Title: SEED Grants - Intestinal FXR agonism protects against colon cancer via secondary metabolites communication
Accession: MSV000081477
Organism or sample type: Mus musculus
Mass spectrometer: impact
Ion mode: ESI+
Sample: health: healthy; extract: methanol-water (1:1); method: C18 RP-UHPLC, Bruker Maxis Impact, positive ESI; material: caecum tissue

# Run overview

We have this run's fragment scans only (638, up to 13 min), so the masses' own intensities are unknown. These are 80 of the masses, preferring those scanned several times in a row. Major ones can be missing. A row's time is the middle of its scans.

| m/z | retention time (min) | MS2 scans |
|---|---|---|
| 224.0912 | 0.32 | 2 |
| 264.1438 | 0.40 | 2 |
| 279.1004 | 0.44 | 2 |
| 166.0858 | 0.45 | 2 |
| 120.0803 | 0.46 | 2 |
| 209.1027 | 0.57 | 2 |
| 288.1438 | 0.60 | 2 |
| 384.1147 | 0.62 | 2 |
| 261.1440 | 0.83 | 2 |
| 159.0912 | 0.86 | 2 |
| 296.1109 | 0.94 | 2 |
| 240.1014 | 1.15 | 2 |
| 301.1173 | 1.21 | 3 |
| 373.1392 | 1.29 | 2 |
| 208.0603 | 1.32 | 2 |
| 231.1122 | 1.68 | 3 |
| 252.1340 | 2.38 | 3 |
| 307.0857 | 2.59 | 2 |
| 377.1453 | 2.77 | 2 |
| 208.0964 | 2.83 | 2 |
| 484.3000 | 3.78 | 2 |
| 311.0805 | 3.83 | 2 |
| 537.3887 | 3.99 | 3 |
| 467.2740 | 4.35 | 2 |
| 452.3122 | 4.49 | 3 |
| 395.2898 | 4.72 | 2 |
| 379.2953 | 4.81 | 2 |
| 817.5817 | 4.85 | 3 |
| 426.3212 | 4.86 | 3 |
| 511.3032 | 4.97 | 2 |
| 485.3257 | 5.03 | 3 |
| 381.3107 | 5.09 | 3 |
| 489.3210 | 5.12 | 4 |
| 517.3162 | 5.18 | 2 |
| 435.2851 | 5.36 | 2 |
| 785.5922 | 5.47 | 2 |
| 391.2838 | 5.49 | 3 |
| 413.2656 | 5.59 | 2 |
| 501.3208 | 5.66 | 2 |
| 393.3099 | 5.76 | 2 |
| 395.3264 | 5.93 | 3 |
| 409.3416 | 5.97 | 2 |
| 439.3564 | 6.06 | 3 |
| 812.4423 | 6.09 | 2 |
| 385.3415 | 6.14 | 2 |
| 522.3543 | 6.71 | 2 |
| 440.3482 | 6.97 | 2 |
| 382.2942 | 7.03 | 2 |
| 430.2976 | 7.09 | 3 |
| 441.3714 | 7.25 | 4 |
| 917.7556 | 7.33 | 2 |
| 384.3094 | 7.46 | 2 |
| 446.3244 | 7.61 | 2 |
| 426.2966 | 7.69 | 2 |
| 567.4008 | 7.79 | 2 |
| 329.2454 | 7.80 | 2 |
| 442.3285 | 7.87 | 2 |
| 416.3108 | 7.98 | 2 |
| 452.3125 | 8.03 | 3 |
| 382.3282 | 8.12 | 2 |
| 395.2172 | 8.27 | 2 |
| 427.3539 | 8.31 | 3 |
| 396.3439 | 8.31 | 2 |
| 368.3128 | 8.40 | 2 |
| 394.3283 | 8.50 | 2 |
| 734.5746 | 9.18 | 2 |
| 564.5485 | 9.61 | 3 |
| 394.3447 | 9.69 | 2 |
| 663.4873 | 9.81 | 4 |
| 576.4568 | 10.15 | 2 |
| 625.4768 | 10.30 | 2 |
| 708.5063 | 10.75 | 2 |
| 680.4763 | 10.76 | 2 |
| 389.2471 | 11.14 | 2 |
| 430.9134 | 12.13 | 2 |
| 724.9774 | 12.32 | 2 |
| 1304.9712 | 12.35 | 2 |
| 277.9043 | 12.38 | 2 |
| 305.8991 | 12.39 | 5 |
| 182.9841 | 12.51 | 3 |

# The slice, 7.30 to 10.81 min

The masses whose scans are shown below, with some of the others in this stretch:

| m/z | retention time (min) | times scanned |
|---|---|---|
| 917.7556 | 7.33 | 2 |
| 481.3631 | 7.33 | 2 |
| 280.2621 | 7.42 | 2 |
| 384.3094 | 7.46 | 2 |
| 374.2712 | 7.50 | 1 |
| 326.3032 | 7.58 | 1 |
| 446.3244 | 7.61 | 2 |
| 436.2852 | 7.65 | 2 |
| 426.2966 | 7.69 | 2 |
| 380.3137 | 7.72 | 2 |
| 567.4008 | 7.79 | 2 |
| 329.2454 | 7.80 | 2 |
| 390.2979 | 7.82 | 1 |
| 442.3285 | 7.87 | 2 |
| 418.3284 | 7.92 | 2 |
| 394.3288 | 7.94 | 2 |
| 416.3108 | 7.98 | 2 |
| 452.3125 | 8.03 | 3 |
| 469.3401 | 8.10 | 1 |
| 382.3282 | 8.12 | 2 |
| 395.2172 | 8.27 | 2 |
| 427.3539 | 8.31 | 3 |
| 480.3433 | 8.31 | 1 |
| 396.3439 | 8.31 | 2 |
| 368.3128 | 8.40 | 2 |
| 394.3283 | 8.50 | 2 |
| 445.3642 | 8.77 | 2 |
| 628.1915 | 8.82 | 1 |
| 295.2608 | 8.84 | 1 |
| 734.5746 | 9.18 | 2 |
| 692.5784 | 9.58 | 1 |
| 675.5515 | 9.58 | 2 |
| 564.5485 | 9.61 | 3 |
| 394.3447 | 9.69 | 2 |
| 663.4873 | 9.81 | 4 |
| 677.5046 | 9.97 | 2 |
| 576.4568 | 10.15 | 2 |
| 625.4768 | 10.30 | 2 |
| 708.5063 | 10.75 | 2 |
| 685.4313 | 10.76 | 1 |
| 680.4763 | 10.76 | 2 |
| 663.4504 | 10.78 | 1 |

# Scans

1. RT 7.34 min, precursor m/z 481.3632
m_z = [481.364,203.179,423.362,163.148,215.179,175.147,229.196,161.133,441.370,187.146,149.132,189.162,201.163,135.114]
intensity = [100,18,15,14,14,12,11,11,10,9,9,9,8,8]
C30H50NaO3+; most likely C30H50O3 as [M+Na]+. No structure assigned. Confidence 0.84.
Assigned peaks: 481.364 = C30H50NaO3+ precursor; 423.362 = C30H47O+; 229.196 = C17H25+; 215.179 = C16H23+; 203.179 = C15H23+; 201.163 = C15H21+; 175.147 = C13H19+; 163.148 = C12H19+; 161.133 = C12H17+; 149.132 = C11H17+

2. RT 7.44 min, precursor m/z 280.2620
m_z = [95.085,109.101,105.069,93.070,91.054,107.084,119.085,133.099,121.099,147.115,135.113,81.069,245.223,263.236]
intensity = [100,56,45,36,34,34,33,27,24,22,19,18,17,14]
Composition C18H34NO+; not identified further. Confidence 0.99.
Assigned peaks: 263.236 = C18H31O+ (loss of NH3); 245.223 = C18H29+ (loss of H2O + NH3); 147.115 = C11H15+; 133.099 = C10H13+; 121.099 = C9H13+; 119.085 = C9H11+; 109.101 = C8H13+; 107.084 = C8H11+; 105.069 = C8H9+; 95.085 = C7H11+; 93.070 = C7H9+; 91.054 = C7H7+; 81.069 = C6H9+

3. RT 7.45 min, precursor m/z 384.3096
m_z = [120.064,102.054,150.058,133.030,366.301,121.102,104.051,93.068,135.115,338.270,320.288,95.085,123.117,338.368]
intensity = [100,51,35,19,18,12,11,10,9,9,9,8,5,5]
Composition C22H42NO4+; not identified further. Confidence 1.00. Class: Carboxylic acids and derivatives.
Assigned peaks: 366.301 = C22H40NO3+ (loss of H2O); 338.270 = C20H36NO3+ (loss of C2H6O); 135.115 = C10H15+; 123.117 = C9H15+; 121.102 = C9H13+; 120.064 = C4H10NO3+; 102.054 = C4H8NO2+; 95.085 = C7H11+; 93.068 = C7H9+

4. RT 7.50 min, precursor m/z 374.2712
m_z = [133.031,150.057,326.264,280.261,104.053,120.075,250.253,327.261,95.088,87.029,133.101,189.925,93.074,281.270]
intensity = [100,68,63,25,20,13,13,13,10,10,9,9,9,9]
Level 3: C20H39NO3S | [M+H]+ | CCCCCCCCCCCCCCC(=O)NC(CCSC)C(=O)O or isomer The spectrum does not place double bonds or branches.
Assigned peaks: 326.264 = C19H36NO3+ (loss of CH4S); 280.261 = C18H34NO+ (loss of C2H6O2S); 250.253 = C17H32N+; 150.057 = C5H12NO2S+; 133.031 = C5H9O2S+; 104.053 = C4H10NS+

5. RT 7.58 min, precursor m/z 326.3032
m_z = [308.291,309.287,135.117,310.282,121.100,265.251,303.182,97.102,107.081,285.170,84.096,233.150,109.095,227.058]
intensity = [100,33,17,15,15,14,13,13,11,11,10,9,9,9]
Composition C20H40NO2+; not identified further. Confidence 0.98.
Assigned peaks: 308.291 = C20H38NO+ (loss of H2O); 265.251 = C18H33O+ (loss of C2H7NO); 135.117 = C10H15+; 121.100 = C9H13+; 97.102 = C7H13+

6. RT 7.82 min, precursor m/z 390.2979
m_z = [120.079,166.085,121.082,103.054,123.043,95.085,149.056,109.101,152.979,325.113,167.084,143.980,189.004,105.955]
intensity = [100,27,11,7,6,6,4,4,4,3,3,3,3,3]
[M+H]+ of C24H39NO3. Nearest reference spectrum Phe-C15:0, C(CCCCCCCCCCCCC)C(=O)NC(Cc1ccccc1)C(=O)O; the fit is partial, so an isomer is as likely. Branching and double-bond position are not determined by this spectrum.
Assigned peaks: 167.084 = C13H11+; 166.085 = C9H12NO2+; 120.079 = C8H10N+; 109.101 = C8H13+; 103.054 = C8H7+; 95.085 = C7H11+

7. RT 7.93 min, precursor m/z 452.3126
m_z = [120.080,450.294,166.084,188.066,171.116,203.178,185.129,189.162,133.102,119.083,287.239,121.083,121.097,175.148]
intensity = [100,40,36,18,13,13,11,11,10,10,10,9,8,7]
Tentative: FA 20:4 amide of phenylalanine (C29H41NO3, [M+H]+). The chain is known only by its carbons and double bonds. Belongs to N-acyl amide.
Assigned peaks: 203.178 = C15H23+; 189.162 = C14H21+; 175.148 = C13H19+; 171.116 = C13H15+; 166.084 = C9H12NO2+; 133.102 = C10H13+; 120.080 = C8H10N+

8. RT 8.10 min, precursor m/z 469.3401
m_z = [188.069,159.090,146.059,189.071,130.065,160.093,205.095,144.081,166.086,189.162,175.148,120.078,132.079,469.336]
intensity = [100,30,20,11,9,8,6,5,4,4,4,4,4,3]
Appears at about the same time as scan 7, and together they fit one molecule, C29H41NO3, as [M+H]+ there and [M+NH4]+ here. So this ion is probably C29H45N2O3+.
Assigned peaks: 469.336 = C29H45N2O3+ precursor; 205.095 = C11H13N2O2+; 189.162 = C14H21+; 188.069 = C11H10NO2+; 166.086 = C9H12NO2+; 159.090 = C10H11N2+; 146.059 = C9H8NO+; 144.081 = C10H10N+; 130.065 = C9H8N+

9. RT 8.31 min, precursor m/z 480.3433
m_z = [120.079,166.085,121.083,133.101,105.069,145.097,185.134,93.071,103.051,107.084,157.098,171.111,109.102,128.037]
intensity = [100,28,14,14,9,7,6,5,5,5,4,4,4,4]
Composition C31H46NO3+; not identified further. Confidence 1.00. Class: Carboxylic acids and derivatives.
Assigned peaks: 166.085 = C9H12NO2+; 133.101 = C10H13+; 120.079 = C8H10N+; 107.084 = C8H11+; 105.069 = C8H9+

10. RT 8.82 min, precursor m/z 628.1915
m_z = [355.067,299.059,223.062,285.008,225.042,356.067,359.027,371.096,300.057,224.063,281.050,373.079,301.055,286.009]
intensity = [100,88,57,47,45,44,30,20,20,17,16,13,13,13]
Precursor ion composition C27H34NO16+; no structure assigned.
Assigned peaks: 371.096 = C16H19O10+; 356.067 = C7H18NO15+; 301.055 = C12H13O9+; 300.057 = C8H14NO11+; 299.059 = C9H15O11+; 285.008 = C7H9O12+; 281.050 = C9H13O10+

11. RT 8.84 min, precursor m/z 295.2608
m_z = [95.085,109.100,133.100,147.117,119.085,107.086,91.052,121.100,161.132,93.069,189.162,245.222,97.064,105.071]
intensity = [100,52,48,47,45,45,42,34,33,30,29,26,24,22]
Composition C19H35O2+; not identified further. Confidence 1.00. Class: Fatty Acyls.
Assigned peaks: 161.132 = C12H17+; 147.117 = C11H15+; 133.100 = C10H13+; 121.100 = C9H13+; 119.085 = C9H11+; 109.100 = C8H13+; 107.086 = C8H11+; 97.064 = C6H9O+; 95.085 = C7H11+; 93.069 = C7H9+; 91.052 = C7H7+

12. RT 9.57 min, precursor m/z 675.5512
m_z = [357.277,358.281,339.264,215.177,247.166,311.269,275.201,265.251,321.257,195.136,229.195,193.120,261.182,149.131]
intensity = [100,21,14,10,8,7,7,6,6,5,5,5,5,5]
Composition C42H75O6+; not identified further. Confidence 0.90. Class: Steroids and steroid derivatives.
Assigned peaks: 357.277 = C24H37O2+; 339.264 = C24H35O+; 321.257 = C24H33+; 275.201 = C18H27O2+; 265.251 = C18H33O+; 261.182 = C17H25O2+; 247.166 = C16H23O2+; 229.195 = C17H25+; 215.177 = C16H23+; 195.136 = C12H19O2+; 193.120 = C12H17O2+; 149.131 = C11H17+

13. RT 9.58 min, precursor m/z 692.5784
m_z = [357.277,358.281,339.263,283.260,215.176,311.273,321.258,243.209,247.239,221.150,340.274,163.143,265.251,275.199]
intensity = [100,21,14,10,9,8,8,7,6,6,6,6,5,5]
C42H78NO6+; most likely C42H74O6 as [M+NH4]+. No structure assigned. Confidence 0.73.
Assigned peaks: 357.277 = C24H37O2+; 321.258 = C24H33+; 311.273 = C23H35+; 283.260 = C18H35O2+; 275.199 = C18H27O2+; 265.251 = C18H33O+; 247.239 = C18H31+; 243.209 = C18H27+; 215.176 = C16H23+
Structure candidates for C42H74O6 [M+NH4]+, most likely first: CCCCCCC(O)CCCCCCCCCCC(=O)OC1CCC2(C)C(C1)CC(O)C1C2CCC2(C)C(C(C)CCC(=O)O)CCC12 (in silico) 5%; CCCCCCC(O)CCCCCCCCCCC(=O)OC1CCC2(C)C(CCC3C2CC(O)C2(C)C(C(C)CCC(=O)O)CCC32)C1 (in silico) 5%; something else 90%

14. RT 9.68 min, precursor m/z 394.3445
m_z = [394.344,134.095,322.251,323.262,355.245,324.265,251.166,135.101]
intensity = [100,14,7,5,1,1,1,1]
[M+H]+ of DODPA (C28H43N); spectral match. CC(C)(C)CC(C)(C)c1ccc(Nc2ccc(C(C)(C)CC(C)(C)C)cc2)cc1.
Assigned peaks: 394.344 = C28H44N+ precursor; 322.251 = C23H32N+ (piece *C(C)(C)c1ccc(Nc2ccc(C(C)(C)CC(C)(C)C)cc2)cc1); 134.095 = C9H12N+

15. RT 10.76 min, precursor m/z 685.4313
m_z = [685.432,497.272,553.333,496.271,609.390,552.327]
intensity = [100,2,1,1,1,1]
Likely Tris(2,4-di-tert-butylphenyl)phosphate, CC(C)(C)c1ccc(OP(=O)(Oc2ccc(C(C)(C)C)cc2C(C)(C)C)Oc2ccc(C(C)(C)C)cc2C(C)(C)C)c(C(C)(C)C)c1 (C42H63O4P, [M+Na]+). This ion alone may not settle the call. Confidence 0.75.
Assigned peaks: 685.432 = C42H63NaO4P+ precursor; 497.272 = C28H43NaO4P+

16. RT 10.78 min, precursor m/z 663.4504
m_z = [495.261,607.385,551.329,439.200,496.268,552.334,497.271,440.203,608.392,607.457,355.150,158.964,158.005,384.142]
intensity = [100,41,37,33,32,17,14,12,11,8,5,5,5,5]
Appears at about the same time as scan 15, and the two masses fit one molecule, C42H63O4P, as [M+Na]+ there and [M+H]+ here. So this ion is probably C42H64O4P+.
Assigned peaks: 607.385 = C38H56O4P+ (loss of C4H8); 551.329 = C34H48O4P+; 495.261 = C30H40O4P+; 439.200 = C26H32O4P+

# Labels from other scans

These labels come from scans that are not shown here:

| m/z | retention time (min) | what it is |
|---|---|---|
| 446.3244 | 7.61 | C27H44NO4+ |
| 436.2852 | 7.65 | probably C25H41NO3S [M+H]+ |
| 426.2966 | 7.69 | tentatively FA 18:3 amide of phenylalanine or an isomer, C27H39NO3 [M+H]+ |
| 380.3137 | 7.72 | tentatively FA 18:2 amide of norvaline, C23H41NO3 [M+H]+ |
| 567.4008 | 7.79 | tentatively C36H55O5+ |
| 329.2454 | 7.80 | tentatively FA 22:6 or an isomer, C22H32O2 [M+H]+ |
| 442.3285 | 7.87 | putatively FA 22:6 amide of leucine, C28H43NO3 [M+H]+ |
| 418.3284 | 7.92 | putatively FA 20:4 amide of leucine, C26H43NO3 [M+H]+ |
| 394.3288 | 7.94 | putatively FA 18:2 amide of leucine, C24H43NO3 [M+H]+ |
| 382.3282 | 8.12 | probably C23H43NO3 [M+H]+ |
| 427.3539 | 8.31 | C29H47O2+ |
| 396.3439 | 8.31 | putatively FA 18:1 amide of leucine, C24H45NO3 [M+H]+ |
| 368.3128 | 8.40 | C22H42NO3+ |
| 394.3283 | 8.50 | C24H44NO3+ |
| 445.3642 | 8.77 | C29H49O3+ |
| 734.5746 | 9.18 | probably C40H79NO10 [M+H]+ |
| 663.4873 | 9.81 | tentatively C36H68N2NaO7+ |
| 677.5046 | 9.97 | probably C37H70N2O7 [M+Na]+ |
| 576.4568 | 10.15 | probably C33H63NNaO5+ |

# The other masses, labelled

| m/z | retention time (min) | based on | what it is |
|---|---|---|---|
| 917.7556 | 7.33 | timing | probably [2M+H]+ of the molecule that gives 481.3631 (C30H50O3) |
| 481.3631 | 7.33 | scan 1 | probably C30H50O3 [M+Na]+ |
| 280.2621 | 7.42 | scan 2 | C18H34NO+ |
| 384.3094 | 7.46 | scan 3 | C22H42NO4+ |
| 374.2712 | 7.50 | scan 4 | tentatively CCCCCCCCCCCCCCC(=O)NC(CCSC)C(=O)O or an isomer, C20H39NO3S [M+H]+ |
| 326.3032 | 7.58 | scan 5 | C20H40NO2+ |
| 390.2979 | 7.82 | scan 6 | tentatively Phe-C15:0 or an isomer, C24H39NO3 [M+H]+ |
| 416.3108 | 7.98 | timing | probably [M+Na]+ of the molecule that gives 394.3288 (putatively FA 18:2 amide of leucine) |
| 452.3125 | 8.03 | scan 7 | tentatively FA 20:4 amide of phenylalanine or an isomer, C29H41NO3 [M+H]+ |
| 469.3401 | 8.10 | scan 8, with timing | probably [M+NH4]+ of the molecule that gives 452.3125 (tentatively FA 20:4 amide of phenylalanine or an isomer) |
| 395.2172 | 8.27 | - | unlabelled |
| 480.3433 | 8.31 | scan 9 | C31H46NO3+ |
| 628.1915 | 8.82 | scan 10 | C27H34NO16+ |
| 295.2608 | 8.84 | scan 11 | C19H35O2+ |
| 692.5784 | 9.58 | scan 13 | probably C42H74O6 [M+NH4]+ |
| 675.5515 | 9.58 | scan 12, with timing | probably [M+H]+ of the molecule that gives 692.5784 (C42H74O6) |
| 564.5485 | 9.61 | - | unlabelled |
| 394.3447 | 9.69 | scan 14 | putatively DODPA, C28H43N [M+H]+, usually a lab contaminant |
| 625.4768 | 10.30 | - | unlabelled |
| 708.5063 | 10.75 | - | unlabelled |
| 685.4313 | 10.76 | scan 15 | likely Tris(2,4-di-tert-butylphenyl)phosphate, C42H63O4P [M+Na]+, usually a lab contaminant |
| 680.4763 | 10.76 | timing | probably [M+NH4]+ of the molecule that gives 685.4313 (likely Tris(2,4-di-tert-butylphenyl)phosphate), usually a lab contaminant |
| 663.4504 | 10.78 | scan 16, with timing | probably [M+H]+ of the molecule that gives 685.4313 (likely Tris(2,4-di-tert-butylphenyl)phosphate), usually a lab contaminant |

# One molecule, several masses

- At 7.33 min, 2 masses probably come from one molecule, C30H50O3: 481.3631 [M+Na]+ and 917.7556 [2M+H]+.
- At 7.94 min, 2 masses probably come from one molecule, putatively FA 18:2 amide of leucine (C24H43NO3): 394.3288 [M+H]+ and 416.3108 [M+Na]+.
- At 8.03 min, 2 masses probably come from one molecule, tentatively FA 20:4 amide of phenylalanine or an isomer (C29H41NO3): 452.3125 [M+H]+ and 469.3401 [M+NH4]+.
- At 9.58 min, 2 masses probably come from one molecule, C42H74O6: 692.5784 [M+NH4]+ and 675.5515 [M+H]+.
- At 10.76 min, 3 masses probably come from one molecule, likely Tris(2,4-di-tert-butylphenyl)phosphate (C42H63O4P), usually a lab contaminant: 685.4313 [M+Na]+, 663.4504 [M+H]+ and 680.4763 [M+NH4]+.